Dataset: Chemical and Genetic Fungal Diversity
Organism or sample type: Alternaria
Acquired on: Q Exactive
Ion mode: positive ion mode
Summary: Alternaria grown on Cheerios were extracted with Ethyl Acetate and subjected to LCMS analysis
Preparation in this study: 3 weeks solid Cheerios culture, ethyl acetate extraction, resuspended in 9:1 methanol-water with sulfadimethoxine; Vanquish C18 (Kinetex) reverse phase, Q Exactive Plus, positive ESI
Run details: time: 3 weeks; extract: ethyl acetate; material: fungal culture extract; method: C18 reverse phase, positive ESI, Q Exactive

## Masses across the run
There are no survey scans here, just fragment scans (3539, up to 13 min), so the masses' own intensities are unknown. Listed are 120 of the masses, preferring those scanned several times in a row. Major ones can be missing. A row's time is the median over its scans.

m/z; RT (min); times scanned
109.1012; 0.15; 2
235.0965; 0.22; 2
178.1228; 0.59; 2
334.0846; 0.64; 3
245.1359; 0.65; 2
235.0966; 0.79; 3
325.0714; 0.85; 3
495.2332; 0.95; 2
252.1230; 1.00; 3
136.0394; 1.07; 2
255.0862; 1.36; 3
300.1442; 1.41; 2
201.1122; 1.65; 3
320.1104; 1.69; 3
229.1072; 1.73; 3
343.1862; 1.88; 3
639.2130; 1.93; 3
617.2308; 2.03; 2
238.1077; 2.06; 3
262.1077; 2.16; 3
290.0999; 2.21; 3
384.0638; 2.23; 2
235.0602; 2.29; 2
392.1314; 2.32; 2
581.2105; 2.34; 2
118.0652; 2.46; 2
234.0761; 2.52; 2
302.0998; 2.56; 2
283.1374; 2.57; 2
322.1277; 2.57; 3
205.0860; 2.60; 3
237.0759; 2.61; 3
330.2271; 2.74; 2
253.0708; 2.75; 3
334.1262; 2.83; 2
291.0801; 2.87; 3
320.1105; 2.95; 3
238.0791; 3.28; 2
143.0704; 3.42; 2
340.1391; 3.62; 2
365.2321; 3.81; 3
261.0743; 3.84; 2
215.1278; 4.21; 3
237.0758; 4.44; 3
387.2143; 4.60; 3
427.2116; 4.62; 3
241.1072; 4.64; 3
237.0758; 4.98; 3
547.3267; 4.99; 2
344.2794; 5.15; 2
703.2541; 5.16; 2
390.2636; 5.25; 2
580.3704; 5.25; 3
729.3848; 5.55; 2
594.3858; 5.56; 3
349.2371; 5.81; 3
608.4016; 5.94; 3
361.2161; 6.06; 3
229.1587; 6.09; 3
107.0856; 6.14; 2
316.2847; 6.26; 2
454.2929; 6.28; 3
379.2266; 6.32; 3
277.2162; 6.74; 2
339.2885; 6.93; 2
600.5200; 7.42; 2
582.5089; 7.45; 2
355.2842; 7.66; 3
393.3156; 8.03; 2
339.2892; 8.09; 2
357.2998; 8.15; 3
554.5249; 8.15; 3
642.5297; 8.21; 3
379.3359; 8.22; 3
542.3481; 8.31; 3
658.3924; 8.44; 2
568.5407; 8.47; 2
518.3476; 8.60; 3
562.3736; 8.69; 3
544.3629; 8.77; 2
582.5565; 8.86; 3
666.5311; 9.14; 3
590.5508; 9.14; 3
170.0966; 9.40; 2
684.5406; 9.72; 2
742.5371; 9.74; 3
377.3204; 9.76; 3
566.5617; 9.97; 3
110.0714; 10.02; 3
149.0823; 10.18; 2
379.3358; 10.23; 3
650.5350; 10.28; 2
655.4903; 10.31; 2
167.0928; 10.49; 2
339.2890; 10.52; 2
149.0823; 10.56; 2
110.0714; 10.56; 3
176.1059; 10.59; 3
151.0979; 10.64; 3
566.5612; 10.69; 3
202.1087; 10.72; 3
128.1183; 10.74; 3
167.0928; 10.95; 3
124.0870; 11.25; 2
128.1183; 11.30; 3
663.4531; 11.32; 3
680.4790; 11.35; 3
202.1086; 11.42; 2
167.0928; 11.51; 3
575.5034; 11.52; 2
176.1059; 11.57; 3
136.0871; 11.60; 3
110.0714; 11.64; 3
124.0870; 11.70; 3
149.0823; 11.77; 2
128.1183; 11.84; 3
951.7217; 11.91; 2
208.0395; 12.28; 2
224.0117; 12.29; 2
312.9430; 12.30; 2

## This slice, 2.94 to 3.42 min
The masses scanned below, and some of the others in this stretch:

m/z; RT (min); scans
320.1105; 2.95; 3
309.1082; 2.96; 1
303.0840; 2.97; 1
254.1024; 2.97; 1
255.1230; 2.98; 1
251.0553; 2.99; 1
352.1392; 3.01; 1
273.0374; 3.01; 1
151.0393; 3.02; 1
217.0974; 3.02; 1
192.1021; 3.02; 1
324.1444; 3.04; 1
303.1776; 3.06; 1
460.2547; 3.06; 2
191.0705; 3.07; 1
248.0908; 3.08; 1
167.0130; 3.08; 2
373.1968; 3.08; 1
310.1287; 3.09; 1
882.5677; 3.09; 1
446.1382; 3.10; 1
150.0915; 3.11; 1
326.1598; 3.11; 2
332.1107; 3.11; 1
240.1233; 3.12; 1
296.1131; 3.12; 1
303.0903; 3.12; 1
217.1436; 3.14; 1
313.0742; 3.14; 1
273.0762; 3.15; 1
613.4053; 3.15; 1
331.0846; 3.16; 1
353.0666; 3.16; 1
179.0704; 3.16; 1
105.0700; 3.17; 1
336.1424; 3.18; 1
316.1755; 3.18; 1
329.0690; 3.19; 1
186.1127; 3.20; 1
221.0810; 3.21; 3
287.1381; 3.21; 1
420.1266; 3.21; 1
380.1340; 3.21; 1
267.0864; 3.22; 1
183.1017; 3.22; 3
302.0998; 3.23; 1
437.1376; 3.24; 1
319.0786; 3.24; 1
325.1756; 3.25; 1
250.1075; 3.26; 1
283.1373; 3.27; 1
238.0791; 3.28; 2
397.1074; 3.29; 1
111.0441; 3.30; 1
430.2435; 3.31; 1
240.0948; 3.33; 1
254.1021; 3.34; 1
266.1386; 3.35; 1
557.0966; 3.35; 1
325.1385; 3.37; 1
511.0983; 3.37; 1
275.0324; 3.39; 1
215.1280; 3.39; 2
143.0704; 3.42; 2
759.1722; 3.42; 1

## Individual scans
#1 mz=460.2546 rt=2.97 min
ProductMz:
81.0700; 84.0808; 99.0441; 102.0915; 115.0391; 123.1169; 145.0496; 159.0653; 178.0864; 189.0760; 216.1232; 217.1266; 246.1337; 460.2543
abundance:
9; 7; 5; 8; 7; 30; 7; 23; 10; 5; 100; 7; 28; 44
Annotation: Tentative composition C22H38NO9+. (p = 0.87).
Peak formulas, by exact mass: 460.2543 C22H38NO9+ (precursor); 246.1337 C11H20NO5+; 216.1232 C10H18NO4+; 189.0760 C8H13O5+; 178.0864 C10H12NO2+; 159.0653 C7H11O4+; 145.0496 C6H9O4+; 123.1169 C9H15+; 115.0391 C5H7O3+; 102.0915 C5H12NO+; 99.0441 C5H7O2+; 84.0808 C5H10N+; 81.0700 C6H9+

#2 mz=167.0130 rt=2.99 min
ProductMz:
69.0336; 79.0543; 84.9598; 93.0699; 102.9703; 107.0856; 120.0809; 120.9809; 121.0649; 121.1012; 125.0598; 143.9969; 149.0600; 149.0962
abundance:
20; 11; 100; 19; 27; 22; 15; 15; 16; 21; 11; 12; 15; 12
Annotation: Likely calcium adduct ion: CaC5H7N2O2+. A better scan would help confirm this. (p = 0.84)

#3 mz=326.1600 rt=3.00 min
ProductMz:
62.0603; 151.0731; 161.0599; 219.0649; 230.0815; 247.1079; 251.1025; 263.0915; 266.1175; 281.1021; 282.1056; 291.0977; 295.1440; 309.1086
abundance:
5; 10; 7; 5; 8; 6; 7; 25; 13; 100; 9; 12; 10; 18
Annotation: The ion is C16H24NO6+. A better scan would help confirm this. (p = 0.96).
Peak formulas, by exact mass: 281.1021 C14H17O6+ (C2H7N lost); 263.0915 C14H15O5+; 230.0815 C13H12NO3+; 161.0599 C10H9O2+; 62.0603 C2H8NO+

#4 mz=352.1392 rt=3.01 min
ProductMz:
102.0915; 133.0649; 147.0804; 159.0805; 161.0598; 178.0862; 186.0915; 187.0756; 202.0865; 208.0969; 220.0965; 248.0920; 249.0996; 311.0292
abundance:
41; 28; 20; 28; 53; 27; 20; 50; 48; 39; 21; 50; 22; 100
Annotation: Likely formula C17H21NO7 ([M+H]+, ion C17H22NO7+). (p = 0.84).
Peak formulas, by exact mass: 249.0996 C13H15NO4+•; 248.0920 C13H14NO4+; 220.0965 C12H14NO3+; 208.0969 C11H14NO3+; 202.0865 C12H12NO2+; 187.0756 C12H11O2+; 186.0915 C12H12NO+; 178.0862 C10H12NO2+; 161.0598 C10H9O2+; 159.0805 C11H11O+; 147.0804 C10H11O+; 133.0649 C9H9O+; 102.0915 C5H12NO+

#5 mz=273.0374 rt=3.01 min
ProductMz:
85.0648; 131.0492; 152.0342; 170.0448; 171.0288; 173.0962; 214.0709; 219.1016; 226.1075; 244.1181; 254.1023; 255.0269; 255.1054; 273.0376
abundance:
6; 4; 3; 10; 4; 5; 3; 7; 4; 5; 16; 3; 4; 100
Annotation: The ion is C12H10NaO6+. Another ion of the same compound would help confirm this.

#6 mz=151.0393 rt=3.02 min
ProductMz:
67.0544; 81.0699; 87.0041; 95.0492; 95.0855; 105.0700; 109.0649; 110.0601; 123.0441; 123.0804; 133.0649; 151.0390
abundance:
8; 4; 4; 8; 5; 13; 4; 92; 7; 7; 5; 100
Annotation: Tentative composition C8H7O3+. Another ion of the same compound would help confirm this.

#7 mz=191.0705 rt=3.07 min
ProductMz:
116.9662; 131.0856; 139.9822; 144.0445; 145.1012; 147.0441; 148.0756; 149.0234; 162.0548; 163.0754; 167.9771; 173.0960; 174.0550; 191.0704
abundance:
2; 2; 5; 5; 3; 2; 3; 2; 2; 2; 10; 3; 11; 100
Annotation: Mass differences fit CO to 163.0754, C3H6 to 149.0234. Low-mass fragments fit 131.0856 C10H11+. Formula: undetermined. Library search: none.

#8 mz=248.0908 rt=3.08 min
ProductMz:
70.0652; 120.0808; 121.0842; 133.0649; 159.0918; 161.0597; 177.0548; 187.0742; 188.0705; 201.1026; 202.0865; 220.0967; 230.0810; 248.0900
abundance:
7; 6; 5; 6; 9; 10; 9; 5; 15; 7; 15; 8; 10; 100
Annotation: Mass differences fit H2O to 230.0810, CO to 220.0967, CH2O2 to 202.0865, C2H4O2 to 188.0705. Low-mass fragments fit 120.0808 C8H10N+, 70.0652 C4H8N+. Formula: undetermined. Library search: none.

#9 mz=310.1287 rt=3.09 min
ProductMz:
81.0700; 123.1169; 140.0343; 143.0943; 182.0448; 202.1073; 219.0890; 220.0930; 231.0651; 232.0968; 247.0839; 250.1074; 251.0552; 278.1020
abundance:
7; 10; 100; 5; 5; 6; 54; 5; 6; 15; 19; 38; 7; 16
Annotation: Likely formula C15H19NO6 ([M+H]+, ion C15H20NO6+). (p = 0.79).
Peak formulas, by exact mass: 278.1020 C14H16NO5+ (CH4O lost); 251.0552 C12H11O6+ (C3H9N lost); 250.1074 C13H16NO4+ (C2H4O2 lost); 247.0839 C13H13NO4+•; 232.0968 C13H14NO3+ (C2H6O3 lost); 231.0651 C13H11O4+; 219.0890 C12H13NO3+•; 202.1073 C9H16NO4+; 182.0448 C8H8NO4+; 140.0343 C6H6NO3+; 123.1169 C9H15+; 81.0700 C6H9+

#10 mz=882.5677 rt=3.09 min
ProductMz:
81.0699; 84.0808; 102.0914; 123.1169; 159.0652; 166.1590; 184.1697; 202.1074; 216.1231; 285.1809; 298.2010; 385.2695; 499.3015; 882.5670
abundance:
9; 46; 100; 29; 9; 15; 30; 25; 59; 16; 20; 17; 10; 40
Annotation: Low-mass fragments fit 166.1590 C11H20N+, 159.0652 C7H11O4+, 123.1169 C9H15+, 102.0914 C5H12NO+, 84.0808 C5H10N+, 81.0699 C6H9+. Formula: undetermined. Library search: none.

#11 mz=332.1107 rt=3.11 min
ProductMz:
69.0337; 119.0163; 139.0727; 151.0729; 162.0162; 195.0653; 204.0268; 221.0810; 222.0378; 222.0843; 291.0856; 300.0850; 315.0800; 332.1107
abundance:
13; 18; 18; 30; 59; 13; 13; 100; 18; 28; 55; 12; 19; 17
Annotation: Appears at about the same time as scan 9, and the two masses fit one molecule, C15H19NO6, as [M+H]+ there and [M+Na]+ here. That would make the ion C15H19NNaO6+.
Peak formulas, by exact mass: 332.1107 C15H19NNaO6+ (precursor); 300.0850 C14H15NNaO5+ (CH4O lost); 291.0856 C15H15O6+; 222.0378 C8H9NNaO5+; 221.0810 C12H13O4+; 204.0268 C8H7NNaO4+; 195.0653 C10H11O4+; 162.0162 C6H5NNaO3+; 151.0729 C7H12NaO2+; 139.0727 C6H12NaO2+; 69.0337 C4H5O+

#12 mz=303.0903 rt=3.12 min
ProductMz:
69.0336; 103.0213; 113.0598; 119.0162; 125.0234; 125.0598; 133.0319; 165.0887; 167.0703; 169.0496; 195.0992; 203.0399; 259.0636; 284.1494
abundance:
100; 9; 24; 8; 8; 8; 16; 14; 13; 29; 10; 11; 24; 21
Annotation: Low-mass fragments fit 169.0496 C8H9O4+, 125.0598 C7H9O2+, 125.0234 C6H5O3+, 113.0598 C6H9O2+, 69.0336 C4H5O+. Formula: undetermined. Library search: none.

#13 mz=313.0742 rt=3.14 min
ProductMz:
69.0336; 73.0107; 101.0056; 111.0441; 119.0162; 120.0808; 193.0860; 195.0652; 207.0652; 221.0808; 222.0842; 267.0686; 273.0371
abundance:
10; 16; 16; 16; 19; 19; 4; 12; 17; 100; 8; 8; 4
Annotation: Low-mass fragments fit 120.0808 C8H10N+, 111.0441 C6H7O2+, 69.0336 C4H5O+. Formula candidates: C14H17O6S+ 0.49. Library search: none.

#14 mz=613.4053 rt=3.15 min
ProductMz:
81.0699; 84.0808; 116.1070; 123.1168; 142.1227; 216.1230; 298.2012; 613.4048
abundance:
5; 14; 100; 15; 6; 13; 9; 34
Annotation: Tentative composition C32H57N2O9+. (p = 0.78).
Peak formulas, by exact mass: 613.4048 C32H57N2O9+ (precursor); 298.2012 C16H28NO4+; 216.1230 C10H18NO4+; 142.1227 C8H16NO+; 123.1168 C9H15+; 116.1070 C6H14NO+; 84.0808 C5H10N+; 81.0699 C6H9+

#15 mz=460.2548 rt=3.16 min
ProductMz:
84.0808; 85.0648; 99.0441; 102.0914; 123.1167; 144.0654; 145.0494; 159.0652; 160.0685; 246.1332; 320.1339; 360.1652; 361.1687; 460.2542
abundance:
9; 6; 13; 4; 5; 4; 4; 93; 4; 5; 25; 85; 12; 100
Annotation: Likely formula C22H37NO9 ([M+H]+, ion C22H38NO9+). (p = 0.80).
Peak formulas, by exact mass: 460.2542 C22H38NO9+ (precursor); 360.1652 C16H26NO8+; 320.1339 C13H22NO8+; 246.1332 C11H20NO5+; 159.0652 C7H11O4+; 145.0494 C6H9O4+; 144.0654 C6H10NO3+; 123.1167 C9H15+; 102.0914 C5H12NO+; 99.0441 C5H7O2+; 85.0648 C5H9O+; 84.0808 C5H10N+
Chance of each structure for C22H37NO9 [M+H]+: COC(=O)CCC(=O)OCCOC(=O)CCC(=O)OCCN1C(C)(C)CC(O)CC1(C)C (in silico) (0.18); something else (0.82)

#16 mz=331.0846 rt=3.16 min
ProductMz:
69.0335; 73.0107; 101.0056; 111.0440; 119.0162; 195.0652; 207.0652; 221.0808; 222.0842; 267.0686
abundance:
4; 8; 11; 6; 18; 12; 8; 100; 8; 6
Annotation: Tentative composition C14H19O7S+. (p = 0.51).
Peak formulas, by exact mass: 267.0686 C13H15O4S+ (CH2O2 + H2O lost); 221.0808 C12H13O4+; 207.0652 C11H11O4+; 195.0652 C10H11O4+; 119.0162 C4H7O2S+; 111.0440 C6H7O2+; 101.0056 C4H5OS+; 73.0107 C3H5S+; 69.0335 C4H5O+

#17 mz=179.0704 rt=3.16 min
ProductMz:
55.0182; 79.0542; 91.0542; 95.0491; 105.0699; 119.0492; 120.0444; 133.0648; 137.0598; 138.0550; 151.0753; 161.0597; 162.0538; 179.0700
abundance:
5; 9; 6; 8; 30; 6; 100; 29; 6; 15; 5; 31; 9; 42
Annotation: Likely formula C10H10O3 ([M+H]+, ion C10H11O3+).

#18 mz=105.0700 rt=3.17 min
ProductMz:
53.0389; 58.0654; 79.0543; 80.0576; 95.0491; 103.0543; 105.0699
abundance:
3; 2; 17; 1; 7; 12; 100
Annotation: The ion is C8H9+.

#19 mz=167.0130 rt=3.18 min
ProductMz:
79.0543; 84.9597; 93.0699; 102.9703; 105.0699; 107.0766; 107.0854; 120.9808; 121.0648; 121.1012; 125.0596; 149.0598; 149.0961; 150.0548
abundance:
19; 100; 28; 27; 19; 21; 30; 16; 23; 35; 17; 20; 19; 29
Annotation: Likely inorganic or metal-containing ion. A better scan would help confirm this. (p = 0.78)

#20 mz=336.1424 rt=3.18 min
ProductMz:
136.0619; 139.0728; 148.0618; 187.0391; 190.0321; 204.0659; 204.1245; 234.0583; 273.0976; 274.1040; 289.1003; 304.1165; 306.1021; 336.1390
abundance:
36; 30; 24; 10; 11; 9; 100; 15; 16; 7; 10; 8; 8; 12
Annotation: Tentative composition C15H23NNaO6+. Another ion of the same compound would help confirm this.

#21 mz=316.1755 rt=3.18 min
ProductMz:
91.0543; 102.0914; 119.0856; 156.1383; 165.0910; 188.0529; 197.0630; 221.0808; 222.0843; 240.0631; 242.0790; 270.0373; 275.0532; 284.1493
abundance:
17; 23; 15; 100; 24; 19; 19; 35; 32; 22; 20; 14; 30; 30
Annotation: Tentative composition C15H26NO6+. (p = 0.83).
Peak formulas, by exact mass: 284.1493 C14H22NO5+ (CH4O lost); 242.0790 C11H14O6+•; 221.0808 C12H13O4+; 165.0910 C10H13O2+; 156.1383 C9H18NO+; 119.0856 C9H11+; 102.0914 C5H12NO+; 91.0543 C7H7+

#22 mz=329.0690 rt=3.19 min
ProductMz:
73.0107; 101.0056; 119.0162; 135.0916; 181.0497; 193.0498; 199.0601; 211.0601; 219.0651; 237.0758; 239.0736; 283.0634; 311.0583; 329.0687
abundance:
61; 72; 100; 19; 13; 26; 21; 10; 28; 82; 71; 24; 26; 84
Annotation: The ion is C14H17O7S+. (p = 0.95).
Peak formulas, by exact mass: 329.0687 C14H17O7S+ (precursor); 311.0583 C14H15O6S+ (H2O lost); 283.0634 C13H15O5S+ (CH2O2 lost); 239.0736 C12H15O3S+ (C2H2O4 lost); 237.0758 C12H13O5+ (C2H4O2S lost); 219.0651 C12H11O4+; 211.0601 C10H11O5+; 199.0601 C9H11O5+; 193.0498 C10H9O4+; 181.0497 C9H9O4+; 119.0162 C4H7O2S+; 101.0056 C4H5OS+; 73.0107 C3H5S+

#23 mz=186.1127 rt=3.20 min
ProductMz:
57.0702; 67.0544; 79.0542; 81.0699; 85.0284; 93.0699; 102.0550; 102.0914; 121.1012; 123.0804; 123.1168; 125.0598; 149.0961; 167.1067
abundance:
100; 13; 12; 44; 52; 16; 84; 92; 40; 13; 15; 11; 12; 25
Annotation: Likely formula C9H15NO3 ([M+H]+, ion C9H16NO3+). (p = 0.82).
Peak formulas, by exact mass: 125.0598 C7H9O2+ (C2H7NO lost); 123.0804 C8H11O+ (CH5NO2 lost); 102.0914 C5H12NO+ (C4H4O2 lost); 102.0550 C4H8NO2+ (C5H8O lost); 93.0699 C7H9+ (C2H7NO3 lost); 85.0284 C4H5O2+; 81.0699 C6H9+; 79.0542 C6H7+; 67.0544 C5H7+; 57.0702 C4H9+
Chance of each structure for C9H15NO3 [M+H]+: CC(=O)CC(=O)NC(=O)CC(C)C (in silico) (0.07); 2-methyl-N-(3-oxobutanoyl)butanamide, CCC(C)C(=O)NC(=O)CC(C)=O (0.06); N-(3-oxobutanoyl)pentanamide, CCCCC(=O)NC(=O)CC(C)=O (0.04); something else (0.83)

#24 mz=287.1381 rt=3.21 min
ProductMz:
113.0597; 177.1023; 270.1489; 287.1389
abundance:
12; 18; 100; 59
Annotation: Tentative composition C16H19N2O3+. A better scan would help confirm this. Much of the strong signal is not assigned to this ion.

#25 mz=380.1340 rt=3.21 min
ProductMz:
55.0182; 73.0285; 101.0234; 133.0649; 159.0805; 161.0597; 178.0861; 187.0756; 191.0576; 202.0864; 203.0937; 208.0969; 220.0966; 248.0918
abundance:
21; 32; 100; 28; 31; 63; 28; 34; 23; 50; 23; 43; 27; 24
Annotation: The ion is C18H22NO8+. (p = 0.98).
Peak formulas, by exact mass: 248.0918 C13H14NO4+; 220.0966 C12H14NO3+; 208.0969 C11H14NO3+; 203.0937 C12H13NO2+•; 202.0864 C12H12NO2+; 191.0576 C10H9NO3+•; 187.0756 C12H11O2+; 178.0861 C10H12NO2+; 161.0597 C10H9O2+; 159.0805 C11H11O+; 133.0649 C9H9O+; 101.0234 C4H5O3+; 73.0285 C3H5O2+; 55.0182 C3H3O+

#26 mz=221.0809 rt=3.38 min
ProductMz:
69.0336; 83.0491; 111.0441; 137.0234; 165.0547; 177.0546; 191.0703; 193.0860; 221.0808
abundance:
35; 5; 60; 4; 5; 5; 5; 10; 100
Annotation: The ion is C12H13O4+. (p = 0.99).
Peak formulas, by exact mass: 221.0808 C12H13O4+ (precursor); 193.0860 C11H13O3+ (CO lost); 191.0703 C11H11O3+ (CH2O lost); 177.0546 C10H9O3+ (C2H4O lost); 165.0547 C9H9O3+ (C3H4O lost); 137.0234 C7H5O3+ (C5H8O lost); 111.0441 C6H7O2+; 83.0491 C5H7O+; 69.0336 C4H5O+

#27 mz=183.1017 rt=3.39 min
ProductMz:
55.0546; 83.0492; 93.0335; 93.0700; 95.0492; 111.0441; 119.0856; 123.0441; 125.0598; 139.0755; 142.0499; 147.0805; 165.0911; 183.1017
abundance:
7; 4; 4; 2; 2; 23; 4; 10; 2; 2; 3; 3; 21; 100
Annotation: The ion is C10H15O3+. (p = 1.00).
Peak formulas, by exact mass: 183.1017 C10H15O3+ (precursor); 165.0911 C10H13O2+ (H2O lost); 147.0805 C10H11O+ (2 H2O lost); 139.0755 C8H11O2+ (C2H4O lost); 125.0598 C7H9O2+ (C3H6O lost); 123.0441 C7H7O2+ (C3H8O lost); 119.0856 C9H11+ (CH2O2 + H2O lost); 111.0441 C6H7O2+ (C4H8O lost); 95.0492 C6H7O+ (C4H8O2 lost); 93.0700 C7H9+ (C3H6O3 lost); 93.0335 C6H5O+ (C4H10O2 lost); 83.0492 C5H7O+; 55.0546 C4H7+

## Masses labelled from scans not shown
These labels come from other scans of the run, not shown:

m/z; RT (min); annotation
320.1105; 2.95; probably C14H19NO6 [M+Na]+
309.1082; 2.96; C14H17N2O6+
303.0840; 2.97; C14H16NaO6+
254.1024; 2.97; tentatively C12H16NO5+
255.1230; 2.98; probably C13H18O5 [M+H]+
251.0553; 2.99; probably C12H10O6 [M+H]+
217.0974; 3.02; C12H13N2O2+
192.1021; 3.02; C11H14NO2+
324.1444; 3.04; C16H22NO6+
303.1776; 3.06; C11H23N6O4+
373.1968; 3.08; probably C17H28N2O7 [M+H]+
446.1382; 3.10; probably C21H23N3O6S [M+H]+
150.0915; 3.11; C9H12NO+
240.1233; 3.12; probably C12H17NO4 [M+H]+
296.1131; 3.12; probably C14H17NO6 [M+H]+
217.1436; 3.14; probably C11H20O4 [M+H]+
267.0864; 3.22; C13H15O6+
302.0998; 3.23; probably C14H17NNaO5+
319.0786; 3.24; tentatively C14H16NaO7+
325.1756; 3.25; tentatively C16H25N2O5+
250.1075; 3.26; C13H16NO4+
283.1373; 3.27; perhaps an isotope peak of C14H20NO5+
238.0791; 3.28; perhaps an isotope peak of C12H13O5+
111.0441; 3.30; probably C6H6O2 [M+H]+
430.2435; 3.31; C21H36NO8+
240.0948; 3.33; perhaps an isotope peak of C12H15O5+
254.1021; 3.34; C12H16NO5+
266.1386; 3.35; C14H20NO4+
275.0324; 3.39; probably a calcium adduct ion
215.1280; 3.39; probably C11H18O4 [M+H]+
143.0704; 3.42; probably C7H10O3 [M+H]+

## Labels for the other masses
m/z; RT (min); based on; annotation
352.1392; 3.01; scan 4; probably C17H21NO7 [M+H]+
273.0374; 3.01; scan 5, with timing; probably [M+Na]+ of the molecule that gives 251.0553 (C12H10O6)
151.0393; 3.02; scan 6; tentatively C8H7O3+
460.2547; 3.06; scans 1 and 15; probably C22H37NO9 [M+H]+
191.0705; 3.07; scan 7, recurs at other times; unassigned (perhaps background, or a peak's tail)
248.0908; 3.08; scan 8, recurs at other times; unassigned (perhaps background, or a peak's tail)
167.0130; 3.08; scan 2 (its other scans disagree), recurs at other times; probably a calcium adduct ion (perhaps background, or a peak's tail)
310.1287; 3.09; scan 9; probably C15H19NO6 [M+H]+
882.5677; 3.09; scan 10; unassigned
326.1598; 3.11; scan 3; probably C16H24NO6+
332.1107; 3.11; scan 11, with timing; probably [M+Na]+ of the molecule that gives 310.1287 (C15H19NO6)
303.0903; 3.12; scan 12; unassigned
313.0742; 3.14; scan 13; unassigned
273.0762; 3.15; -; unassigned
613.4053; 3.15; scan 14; tentatively C32H57N2O9+
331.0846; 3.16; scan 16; tentatively C14H19O7S+
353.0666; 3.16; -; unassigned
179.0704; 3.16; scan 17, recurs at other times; probably C10H10O3 [M+H]+ (perhaps background, or a peak's tail)
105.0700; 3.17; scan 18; probably C8H9+
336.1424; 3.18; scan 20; tentatively C15H23NNaO6+
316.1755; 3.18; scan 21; tentatively C15H26NO6+
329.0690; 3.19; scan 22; C14H17O7S+
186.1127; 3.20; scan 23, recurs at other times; probably C9H15NO3 [M+H]+ (perhaps background, or a peak's tail)
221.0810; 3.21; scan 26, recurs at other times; C12H13O4+ (perhaps background, or a peak's tail)
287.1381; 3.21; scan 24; tentatively C16H19N2O3+ (the spectrum may be mixed)
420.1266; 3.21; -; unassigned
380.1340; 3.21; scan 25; C18H22NO8+
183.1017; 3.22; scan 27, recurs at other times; C10H15O3+ (perhaps background, or a peak's tail)
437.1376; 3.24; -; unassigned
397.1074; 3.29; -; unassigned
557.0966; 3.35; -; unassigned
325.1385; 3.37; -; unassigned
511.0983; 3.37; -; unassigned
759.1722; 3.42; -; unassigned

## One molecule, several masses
- At 2.99 min, 2 masses probably come from one molecule, C12H10O6: 251.0553 [M+H]+ and 273.0374 [M+Na]+.
- At 3.09 min, 2 masses probably come from one molecule, C15H19NO6: 310.1287 [M+H]+ and 332.1107 [M+Na]+.